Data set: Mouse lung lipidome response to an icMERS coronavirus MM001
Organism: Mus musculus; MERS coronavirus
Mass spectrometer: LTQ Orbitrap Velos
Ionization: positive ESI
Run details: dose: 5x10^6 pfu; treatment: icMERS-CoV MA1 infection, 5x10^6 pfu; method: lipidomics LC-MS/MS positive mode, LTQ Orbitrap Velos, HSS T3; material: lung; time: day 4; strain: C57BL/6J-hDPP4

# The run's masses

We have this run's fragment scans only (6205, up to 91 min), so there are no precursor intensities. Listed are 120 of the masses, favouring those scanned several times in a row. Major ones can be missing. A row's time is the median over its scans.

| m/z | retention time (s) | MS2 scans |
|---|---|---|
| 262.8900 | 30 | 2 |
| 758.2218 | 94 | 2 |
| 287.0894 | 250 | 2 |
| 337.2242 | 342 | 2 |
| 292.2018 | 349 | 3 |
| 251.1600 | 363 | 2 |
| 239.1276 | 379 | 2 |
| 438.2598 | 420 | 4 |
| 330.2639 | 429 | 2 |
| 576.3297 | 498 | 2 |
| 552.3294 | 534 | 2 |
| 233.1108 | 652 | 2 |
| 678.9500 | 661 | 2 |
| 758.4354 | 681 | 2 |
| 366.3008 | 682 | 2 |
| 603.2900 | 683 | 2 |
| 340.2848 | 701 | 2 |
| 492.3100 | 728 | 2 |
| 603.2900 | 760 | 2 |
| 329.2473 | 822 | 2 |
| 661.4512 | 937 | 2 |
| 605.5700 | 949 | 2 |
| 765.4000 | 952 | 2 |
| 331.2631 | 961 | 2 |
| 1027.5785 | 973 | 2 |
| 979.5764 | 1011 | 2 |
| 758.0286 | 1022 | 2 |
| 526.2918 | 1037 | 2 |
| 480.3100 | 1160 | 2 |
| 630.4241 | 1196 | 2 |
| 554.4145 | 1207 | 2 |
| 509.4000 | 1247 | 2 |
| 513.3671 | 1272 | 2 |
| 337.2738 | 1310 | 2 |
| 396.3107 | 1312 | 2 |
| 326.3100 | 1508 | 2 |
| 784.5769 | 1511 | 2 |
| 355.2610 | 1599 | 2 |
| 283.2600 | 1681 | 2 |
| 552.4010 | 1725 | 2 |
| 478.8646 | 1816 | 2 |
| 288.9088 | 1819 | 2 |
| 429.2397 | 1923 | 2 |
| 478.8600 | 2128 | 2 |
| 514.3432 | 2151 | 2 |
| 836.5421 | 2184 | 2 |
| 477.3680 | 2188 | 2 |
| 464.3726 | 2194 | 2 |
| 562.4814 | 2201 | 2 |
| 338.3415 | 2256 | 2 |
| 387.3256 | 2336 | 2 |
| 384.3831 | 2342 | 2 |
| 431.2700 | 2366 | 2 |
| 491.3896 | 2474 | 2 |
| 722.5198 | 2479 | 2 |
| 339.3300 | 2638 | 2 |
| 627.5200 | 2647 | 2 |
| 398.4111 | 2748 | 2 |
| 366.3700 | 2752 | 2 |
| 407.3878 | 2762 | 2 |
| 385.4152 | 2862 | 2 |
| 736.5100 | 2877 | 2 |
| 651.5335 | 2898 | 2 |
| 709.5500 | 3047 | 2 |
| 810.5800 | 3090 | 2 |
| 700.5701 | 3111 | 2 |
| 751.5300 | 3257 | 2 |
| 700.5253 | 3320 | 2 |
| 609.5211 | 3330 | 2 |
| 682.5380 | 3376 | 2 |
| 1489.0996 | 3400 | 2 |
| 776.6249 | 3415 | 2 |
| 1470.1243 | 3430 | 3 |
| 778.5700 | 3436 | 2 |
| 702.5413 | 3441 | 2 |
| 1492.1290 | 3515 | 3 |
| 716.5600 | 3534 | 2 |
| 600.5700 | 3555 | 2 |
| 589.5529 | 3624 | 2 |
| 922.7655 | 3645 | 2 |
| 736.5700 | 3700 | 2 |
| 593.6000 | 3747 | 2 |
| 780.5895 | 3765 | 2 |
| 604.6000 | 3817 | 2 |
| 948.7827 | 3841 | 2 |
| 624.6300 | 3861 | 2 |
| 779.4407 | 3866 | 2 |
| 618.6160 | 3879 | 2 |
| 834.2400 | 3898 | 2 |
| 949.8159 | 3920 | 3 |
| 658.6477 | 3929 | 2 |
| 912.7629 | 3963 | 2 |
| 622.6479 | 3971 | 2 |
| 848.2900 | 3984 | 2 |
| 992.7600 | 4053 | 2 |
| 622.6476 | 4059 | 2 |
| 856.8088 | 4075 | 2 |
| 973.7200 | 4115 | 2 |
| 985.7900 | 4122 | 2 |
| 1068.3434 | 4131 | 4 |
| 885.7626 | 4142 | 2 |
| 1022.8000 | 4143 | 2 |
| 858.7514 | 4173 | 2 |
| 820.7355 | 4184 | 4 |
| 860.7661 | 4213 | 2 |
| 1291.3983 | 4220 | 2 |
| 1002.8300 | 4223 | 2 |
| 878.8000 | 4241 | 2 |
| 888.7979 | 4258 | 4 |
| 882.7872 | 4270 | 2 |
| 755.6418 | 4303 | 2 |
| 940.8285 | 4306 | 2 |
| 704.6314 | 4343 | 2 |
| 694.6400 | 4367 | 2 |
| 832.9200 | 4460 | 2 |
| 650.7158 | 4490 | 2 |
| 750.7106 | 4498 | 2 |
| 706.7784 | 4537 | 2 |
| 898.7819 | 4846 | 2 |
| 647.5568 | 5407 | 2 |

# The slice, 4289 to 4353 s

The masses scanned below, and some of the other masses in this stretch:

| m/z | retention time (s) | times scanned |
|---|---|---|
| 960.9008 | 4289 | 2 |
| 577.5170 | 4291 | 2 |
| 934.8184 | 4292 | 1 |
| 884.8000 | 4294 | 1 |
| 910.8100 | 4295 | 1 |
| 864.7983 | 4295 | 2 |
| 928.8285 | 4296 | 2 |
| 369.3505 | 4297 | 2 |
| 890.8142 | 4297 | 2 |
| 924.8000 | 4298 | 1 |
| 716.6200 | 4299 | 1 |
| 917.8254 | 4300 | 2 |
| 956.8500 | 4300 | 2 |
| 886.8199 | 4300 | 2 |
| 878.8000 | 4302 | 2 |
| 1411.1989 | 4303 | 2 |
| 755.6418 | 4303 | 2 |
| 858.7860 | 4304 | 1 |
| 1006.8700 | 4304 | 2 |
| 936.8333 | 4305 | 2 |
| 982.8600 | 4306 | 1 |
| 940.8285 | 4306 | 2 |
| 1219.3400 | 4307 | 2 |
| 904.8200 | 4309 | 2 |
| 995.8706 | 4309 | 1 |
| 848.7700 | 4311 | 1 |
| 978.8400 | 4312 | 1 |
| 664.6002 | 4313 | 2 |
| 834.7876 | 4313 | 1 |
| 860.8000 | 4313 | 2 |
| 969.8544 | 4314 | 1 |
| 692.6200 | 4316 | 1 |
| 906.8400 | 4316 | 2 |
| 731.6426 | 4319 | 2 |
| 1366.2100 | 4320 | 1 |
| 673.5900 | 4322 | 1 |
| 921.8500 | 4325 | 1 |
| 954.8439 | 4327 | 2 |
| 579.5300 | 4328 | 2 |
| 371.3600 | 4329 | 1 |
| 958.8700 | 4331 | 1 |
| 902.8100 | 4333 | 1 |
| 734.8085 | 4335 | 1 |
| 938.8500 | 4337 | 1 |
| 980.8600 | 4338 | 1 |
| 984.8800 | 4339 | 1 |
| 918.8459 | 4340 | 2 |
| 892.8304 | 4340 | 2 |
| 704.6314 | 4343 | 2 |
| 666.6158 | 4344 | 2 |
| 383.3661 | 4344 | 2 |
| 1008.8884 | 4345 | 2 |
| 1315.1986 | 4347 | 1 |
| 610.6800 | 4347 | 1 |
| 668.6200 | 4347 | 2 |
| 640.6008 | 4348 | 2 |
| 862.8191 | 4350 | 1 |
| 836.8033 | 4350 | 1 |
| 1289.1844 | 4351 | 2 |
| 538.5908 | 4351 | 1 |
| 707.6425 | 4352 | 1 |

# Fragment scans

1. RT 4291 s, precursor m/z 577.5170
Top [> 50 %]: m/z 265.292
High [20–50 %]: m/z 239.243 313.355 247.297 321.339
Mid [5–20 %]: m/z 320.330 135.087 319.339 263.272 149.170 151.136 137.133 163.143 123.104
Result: Ion formula C37H69O4+; adduct and structure open. This scan alone may not settle the call.

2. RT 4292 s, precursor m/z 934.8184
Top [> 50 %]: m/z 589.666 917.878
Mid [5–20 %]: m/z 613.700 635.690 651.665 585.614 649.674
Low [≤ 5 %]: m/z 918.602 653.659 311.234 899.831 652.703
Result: Best ion formula, uncertain: C61H108NO5+.
Peak formulas, by exact mass: 589.666 C42H85+; 651.665 C43H87O3+; 653.659 C46H85O+

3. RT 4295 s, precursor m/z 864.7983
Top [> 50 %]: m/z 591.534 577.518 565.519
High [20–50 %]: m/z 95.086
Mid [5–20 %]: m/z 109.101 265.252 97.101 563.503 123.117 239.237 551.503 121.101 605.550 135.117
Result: [M+NH4]+ of TG 51:1, C54H102O6 (rule-based lipid annotation).
Peak formulas, by exact mass: 95.086 C7H11+; 97.101 C7H13+; 109.101 C8H13+; 121.101 C9H13+; 123.117 C9H15+; 135.117 C10H15+; 239.237 C16H31O+; 265.252 C18H33O+; 551.503 C35H67O4+; 563.503 C36H67O4+; 565.519 C36H69O4+; 577.518 C37H69O4+; 591.534 C38H71O4+; 605.550 C39H73O4+

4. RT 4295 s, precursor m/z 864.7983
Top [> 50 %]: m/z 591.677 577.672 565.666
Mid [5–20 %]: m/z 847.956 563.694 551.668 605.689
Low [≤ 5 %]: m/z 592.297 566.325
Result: Ion formula C54H106NO6+; adduct and structure open. This scan alone may not settle the call.

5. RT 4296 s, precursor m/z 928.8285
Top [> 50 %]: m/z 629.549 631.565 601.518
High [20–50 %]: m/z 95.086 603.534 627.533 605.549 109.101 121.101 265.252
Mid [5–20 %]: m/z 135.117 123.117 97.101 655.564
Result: Lipid: TG 56:4 (C59H106O6, [M+NH4]+). Only the total of carbons and double bonds is known.
Peak formulas, by exact mass: 95.086 C7H11+; 97.101 C7H13+; 109.101 C8H13+; 121.101 C9H13+; 123.117 C9H15+; 135.117 C10H15+; 265.252 C18H33O+; 601.518 C39H69O4+; 603.534 C39H71O4+; 605.549 C39H73O4+; 627.533 C41H71O4+; 629.549 C41H73O4+; 631.565 C41H75O4+; 655.564 C43H75O4+

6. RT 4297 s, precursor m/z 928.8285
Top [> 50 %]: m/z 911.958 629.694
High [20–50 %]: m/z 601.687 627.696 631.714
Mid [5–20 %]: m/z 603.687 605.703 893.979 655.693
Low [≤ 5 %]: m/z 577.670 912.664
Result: Best ion formula, uncertain: C59H110NO6+.

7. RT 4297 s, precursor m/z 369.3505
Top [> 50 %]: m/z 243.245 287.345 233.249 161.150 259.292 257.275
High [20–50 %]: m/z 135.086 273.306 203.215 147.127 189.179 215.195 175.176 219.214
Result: Ion formula C27H45+; adduct and structure open. This scan alone may not settle the call. Some main peaks are unassigned, so the spectrum may be mixed.

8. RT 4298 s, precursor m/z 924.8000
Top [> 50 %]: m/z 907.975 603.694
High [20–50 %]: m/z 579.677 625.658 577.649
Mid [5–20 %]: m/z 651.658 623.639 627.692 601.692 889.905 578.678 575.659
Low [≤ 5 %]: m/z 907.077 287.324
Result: Best ion formula, uncertain: C59H106NO6+.

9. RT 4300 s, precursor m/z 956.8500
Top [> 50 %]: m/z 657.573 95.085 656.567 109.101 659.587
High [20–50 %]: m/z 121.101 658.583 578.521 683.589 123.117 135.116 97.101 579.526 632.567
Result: Fragments with one fitting formula: 135.116 C10H15+, 123.117 C9H15+, 121.101 C9H13+, 109.101 C8H13+, 97.101 C7H13+, 95.085 C7H11+.

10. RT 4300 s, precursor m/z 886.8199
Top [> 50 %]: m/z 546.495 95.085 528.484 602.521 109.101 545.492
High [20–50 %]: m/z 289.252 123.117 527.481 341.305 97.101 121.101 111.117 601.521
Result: Fragments with one fitting formula: 123.117 C9H15+, 121.101 C9H13+, 111.117 C8H15+, 109.101 C8H13+, 97.101 C7H13+, 95.085 C7H11+.

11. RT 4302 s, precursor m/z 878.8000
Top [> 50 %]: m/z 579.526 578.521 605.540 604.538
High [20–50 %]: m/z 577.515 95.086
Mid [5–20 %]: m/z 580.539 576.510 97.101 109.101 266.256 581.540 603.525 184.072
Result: Fragments with one fitting formula: 109.101 C8H13+, 97.101 C7H13+, 95.086 C7H11+.

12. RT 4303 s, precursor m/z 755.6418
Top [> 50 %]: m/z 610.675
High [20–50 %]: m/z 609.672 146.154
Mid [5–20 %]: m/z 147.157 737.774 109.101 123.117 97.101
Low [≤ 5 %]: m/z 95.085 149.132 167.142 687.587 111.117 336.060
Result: Fragments with one fitting formula: 146.154 C8H20NO+, 123.117 C9H15+, 109.101 C8H13+, 97.101 C7H13+.

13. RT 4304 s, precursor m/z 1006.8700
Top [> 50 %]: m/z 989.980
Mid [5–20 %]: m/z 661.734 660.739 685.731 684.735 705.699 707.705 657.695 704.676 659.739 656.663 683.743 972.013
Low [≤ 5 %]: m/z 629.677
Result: Ion formula C65H116NO6+; adduct and structure open. This scan alone may not settle the call. Some main peaks are unassigned, so the spectrum may be mixed.

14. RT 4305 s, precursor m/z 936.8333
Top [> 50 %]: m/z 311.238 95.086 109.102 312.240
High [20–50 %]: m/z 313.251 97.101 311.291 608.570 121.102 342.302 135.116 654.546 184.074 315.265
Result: Fragments with one fitting formula: 135.116 C10H15+, 121.102 C9H13+, 109.102 C8H13+, 97.101 C7H13+, 95.086 C7H11+.

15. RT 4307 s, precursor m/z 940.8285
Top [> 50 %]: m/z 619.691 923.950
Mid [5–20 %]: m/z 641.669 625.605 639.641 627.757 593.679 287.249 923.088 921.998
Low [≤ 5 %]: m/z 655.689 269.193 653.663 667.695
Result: Best ion formula, uncertain: C60H110NO6+.

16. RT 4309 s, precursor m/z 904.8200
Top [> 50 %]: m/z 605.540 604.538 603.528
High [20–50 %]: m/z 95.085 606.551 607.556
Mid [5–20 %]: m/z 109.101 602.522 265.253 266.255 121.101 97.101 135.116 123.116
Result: Best ion formula, uncertain: C57H108NO6+. What was isolated is the M+2 isotope of that ion.

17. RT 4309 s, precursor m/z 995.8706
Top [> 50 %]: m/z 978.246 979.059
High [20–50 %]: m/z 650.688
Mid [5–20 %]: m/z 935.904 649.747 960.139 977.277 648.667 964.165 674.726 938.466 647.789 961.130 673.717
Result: Best ion formula, uncertain: C63H115N2O6+. This ion alone may not settle the call.

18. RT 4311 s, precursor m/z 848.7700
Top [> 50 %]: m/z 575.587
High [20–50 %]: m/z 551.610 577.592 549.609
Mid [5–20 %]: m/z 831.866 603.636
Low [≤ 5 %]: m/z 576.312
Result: Best ion formula, uncertain: C53H102NO6+. This scan alone may not settle the call.

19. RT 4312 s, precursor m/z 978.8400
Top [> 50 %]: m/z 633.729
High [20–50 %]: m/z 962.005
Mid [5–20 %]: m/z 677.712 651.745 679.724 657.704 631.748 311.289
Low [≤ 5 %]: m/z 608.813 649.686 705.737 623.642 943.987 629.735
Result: Best ion formula, uncertain: C63H112NO6+.
Peak formulas, by exact mass: 633.729 C45H93+; 649.686 C44H89O2+; 677.712 C46H93O2+

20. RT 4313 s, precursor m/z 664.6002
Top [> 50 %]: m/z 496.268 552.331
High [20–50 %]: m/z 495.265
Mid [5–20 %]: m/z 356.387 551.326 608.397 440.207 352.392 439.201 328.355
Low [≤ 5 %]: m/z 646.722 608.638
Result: Likely inorganic or metal-containing ion. This scan alone may not settle the call.

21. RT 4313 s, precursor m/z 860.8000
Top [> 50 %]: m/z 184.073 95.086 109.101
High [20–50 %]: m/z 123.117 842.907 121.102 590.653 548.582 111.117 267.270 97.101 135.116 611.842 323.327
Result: Fragments with one fitting formula: 123.117 C9H15+, 121.102 C9H13+, 111.117 C8H15+, 109.101 C8H13+, 97.101 C7H13+, 95.086 C7H11+.

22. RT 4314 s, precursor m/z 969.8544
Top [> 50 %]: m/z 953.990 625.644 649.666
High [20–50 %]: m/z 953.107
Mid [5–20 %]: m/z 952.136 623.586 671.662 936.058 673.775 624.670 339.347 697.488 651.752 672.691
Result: Best ion formula, uncertain: C61H113N2O6+. This ion alone may not settle the call.

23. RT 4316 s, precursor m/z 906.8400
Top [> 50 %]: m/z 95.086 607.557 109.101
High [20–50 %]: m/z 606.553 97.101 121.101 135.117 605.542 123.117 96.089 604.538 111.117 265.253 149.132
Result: Fragments with one fitting formula: 149.132 C11H17+, 135.117 C10H15+, 123.117 C9H15+, 121.101 C9H13+, 111.117 C8H15+, 109.101 C8H13+, 97.101 C7H13+, 95.086 C7H11+.

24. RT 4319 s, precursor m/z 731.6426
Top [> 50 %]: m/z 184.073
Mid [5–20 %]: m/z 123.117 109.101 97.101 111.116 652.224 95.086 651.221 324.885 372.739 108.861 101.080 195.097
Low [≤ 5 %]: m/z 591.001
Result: Fragments with one fitting formula: 123.117 C9H15+, 111.116 C8H15+, 109.101 C8H13+, 97.101 C7H13+, 95.086 C7H11+.

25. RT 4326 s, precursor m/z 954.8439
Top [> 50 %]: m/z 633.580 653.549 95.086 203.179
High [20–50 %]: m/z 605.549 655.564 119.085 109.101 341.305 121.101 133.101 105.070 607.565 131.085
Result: [M+NH4]+ of TG 58:5, C61H108O6 (rule-based lipid annotation). Only the total of carbons and double bonds is known.
Peak formulas, by exact mass: 95.086 C7H11+; 105.070 C8H9+; 109.101 C8H13+; 119.085 C9H11+; 121.101 C9H13+; 131.085 C10H11+; 133.101 C10H13+; 203.179 C15H23+; 341.305 C21H41O3+; 605.549 C39H73O4+; 607.565 C39H75O4+; 633.580 C41H77O4+; 653.549 C43H73O4+; 655.564 C43H75O4+

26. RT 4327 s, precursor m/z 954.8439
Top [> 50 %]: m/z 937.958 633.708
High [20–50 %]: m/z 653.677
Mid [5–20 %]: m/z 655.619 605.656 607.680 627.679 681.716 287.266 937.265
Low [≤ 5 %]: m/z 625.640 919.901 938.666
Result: Best ion formula, uncertain: C61H112NO6+.

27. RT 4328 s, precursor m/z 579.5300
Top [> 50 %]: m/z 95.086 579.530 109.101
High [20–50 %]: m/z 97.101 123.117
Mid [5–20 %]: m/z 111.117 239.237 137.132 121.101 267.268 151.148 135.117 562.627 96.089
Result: Best ion formula, uncertain: C37H71O4+. This scan alone may not settle the call.
Peak formulas, by exact mass: 95.086 C7H11+; 97.101 C7H13+; 109.101 C8H13+; 111.117 C8H15+; 121.101 C9H13+; 123.117 C9H15+; 135.117 C10H15+; 137.132 C10H17+; 151.148 C11H19+; 239.237 C16H31O+; 267.268 C18H35O+; 579.530 precursor

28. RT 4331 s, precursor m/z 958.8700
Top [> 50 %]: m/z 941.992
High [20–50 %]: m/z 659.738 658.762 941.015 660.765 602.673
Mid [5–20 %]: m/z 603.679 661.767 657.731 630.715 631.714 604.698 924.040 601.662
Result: Best ion formula, uncertain: C61H114NO6+. What was isolated is the M+2 isotope of that ion.

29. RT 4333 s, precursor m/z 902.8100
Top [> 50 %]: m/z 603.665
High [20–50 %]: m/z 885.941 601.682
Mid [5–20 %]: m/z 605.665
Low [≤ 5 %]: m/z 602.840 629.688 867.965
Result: Ion formula C57H108NO6+; adduct and structure open. Likely class: Glycerolipids.

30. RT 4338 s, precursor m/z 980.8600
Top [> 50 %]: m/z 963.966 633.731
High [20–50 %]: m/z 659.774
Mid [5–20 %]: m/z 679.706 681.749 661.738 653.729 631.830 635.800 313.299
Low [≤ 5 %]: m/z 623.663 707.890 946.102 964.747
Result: Best ion formula, uncertain: C63H114NO6+.

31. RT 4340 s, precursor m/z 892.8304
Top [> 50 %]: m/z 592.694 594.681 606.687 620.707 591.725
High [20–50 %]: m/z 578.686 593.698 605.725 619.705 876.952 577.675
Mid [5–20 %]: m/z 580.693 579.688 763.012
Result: Best ion formula, uncertain: C56H110NO6+.

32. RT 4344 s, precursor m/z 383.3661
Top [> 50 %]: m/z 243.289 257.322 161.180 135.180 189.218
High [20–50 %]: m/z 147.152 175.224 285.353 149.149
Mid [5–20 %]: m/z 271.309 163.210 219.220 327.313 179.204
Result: Ion formula C28H47+; adduct and structure open. This scan alone may not settle the call. Some main peaks are unassigned, so the spectrum may be mixed.

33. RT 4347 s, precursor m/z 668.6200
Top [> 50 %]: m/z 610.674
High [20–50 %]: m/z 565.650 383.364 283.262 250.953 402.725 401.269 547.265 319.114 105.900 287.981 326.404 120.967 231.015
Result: Best ion formula, uncertain: C41H82NO5+. This scan alone may not settle the call.

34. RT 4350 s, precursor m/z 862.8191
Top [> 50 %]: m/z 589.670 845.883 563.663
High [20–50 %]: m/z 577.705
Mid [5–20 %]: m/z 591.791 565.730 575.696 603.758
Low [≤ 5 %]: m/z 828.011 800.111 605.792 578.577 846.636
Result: Best ion formula, uncertain: C55H108NO5+.

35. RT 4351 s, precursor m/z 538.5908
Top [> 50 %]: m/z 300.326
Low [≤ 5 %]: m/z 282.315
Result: Ion formula C36H76NO+; adduct and structure open. This scan alone may not settle the call.
Peak formulas, by exact mass: 300.326 C19H42NO+

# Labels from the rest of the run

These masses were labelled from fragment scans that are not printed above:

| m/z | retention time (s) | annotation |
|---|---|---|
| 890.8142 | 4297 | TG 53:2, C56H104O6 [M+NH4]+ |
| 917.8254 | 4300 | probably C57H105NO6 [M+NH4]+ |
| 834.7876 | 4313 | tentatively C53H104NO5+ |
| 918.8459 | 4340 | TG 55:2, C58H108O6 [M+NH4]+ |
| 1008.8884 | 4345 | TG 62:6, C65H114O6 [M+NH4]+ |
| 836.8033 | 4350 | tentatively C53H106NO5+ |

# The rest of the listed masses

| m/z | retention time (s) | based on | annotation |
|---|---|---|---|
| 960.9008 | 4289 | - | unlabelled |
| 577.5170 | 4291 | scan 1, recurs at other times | probably C37H69O4+ (perhaps background, or a peak's tail) |
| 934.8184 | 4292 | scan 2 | tentatively C61H108NO5+ |
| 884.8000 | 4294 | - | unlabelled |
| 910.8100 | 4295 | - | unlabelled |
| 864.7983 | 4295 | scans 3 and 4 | TG 51:1, C54H102O6 [M+NH4]+ |
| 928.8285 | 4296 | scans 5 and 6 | TG 56:4, C59H106O6 [M+NH4]+ |
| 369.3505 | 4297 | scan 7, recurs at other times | probably C27H45+ (the spectrum may be mixed) (perhaps background, or a peak's tail) |
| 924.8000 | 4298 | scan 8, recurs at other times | tentatively C59H106NO6+ (perhaps background, or a peak's tail) |
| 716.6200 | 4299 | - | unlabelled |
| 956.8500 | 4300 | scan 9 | unlabelled |
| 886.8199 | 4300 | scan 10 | unlabelled |
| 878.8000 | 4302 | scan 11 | unlabelled |
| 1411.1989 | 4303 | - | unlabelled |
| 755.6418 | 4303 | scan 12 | unlabelled |
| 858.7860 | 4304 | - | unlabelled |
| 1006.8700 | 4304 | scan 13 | probably C65H116NO6+ (the spectrum may be mixed) |
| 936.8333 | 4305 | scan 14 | unlabelled |
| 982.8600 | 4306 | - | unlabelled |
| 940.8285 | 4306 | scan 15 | tentatively C60H110NO6+ |
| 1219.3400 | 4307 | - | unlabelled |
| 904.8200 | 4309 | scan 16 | perhaps an isotope peak of C57H108NO6+ |
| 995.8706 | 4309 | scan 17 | tentatively C63H115N2O6+ |
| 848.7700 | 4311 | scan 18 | tentatively C53H102NO6+ |
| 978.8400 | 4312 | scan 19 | tentatively C63H112NO6+ |
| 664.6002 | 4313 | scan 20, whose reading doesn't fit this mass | unlabelled |
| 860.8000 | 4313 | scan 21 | unlabelled |
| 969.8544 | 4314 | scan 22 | tentatively C61H113N2O6+ |
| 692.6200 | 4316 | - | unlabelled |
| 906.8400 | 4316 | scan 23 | unlabelled |
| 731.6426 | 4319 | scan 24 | unlabelled |
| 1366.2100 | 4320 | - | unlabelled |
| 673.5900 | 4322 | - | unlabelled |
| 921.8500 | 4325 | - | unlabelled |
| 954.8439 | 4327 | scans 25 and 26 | TG 58:5, C61H108O6 [M+NH4]+ |
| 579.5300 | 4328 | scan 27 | tentatively C37H71O4+ |
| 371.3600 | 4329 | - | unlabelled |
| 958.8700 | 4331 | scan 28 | perhaps an isotope peak of C61H114NO6+ |
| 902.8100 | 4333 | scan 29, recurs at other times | C57H108NO6+ (perhaps background, or a peak's tail) |
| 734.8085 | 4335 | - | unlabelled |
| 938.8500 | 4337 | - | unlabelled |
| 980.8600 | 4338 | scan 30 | tentatively C63H114NO6+ |
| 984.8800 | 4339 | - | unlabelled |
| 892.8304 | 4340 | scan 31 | tentatively C56H110NO6+ |
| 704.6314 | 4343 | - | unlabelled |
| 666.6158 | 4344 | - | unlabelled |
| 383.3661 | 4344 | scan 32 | probably C28H47+ (the spectrum may be mixed) |
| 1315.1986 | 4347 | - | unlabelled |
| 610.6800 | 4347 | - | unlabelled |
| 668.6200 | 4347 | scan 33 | tentatively C41H82NO5+ |
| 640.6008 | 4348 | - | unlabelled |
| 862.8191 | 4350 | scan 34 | tentatively C55H108NO5+ |
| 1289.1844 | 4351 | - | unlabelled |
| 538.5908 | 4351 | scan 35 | probably C36H76NO+ |
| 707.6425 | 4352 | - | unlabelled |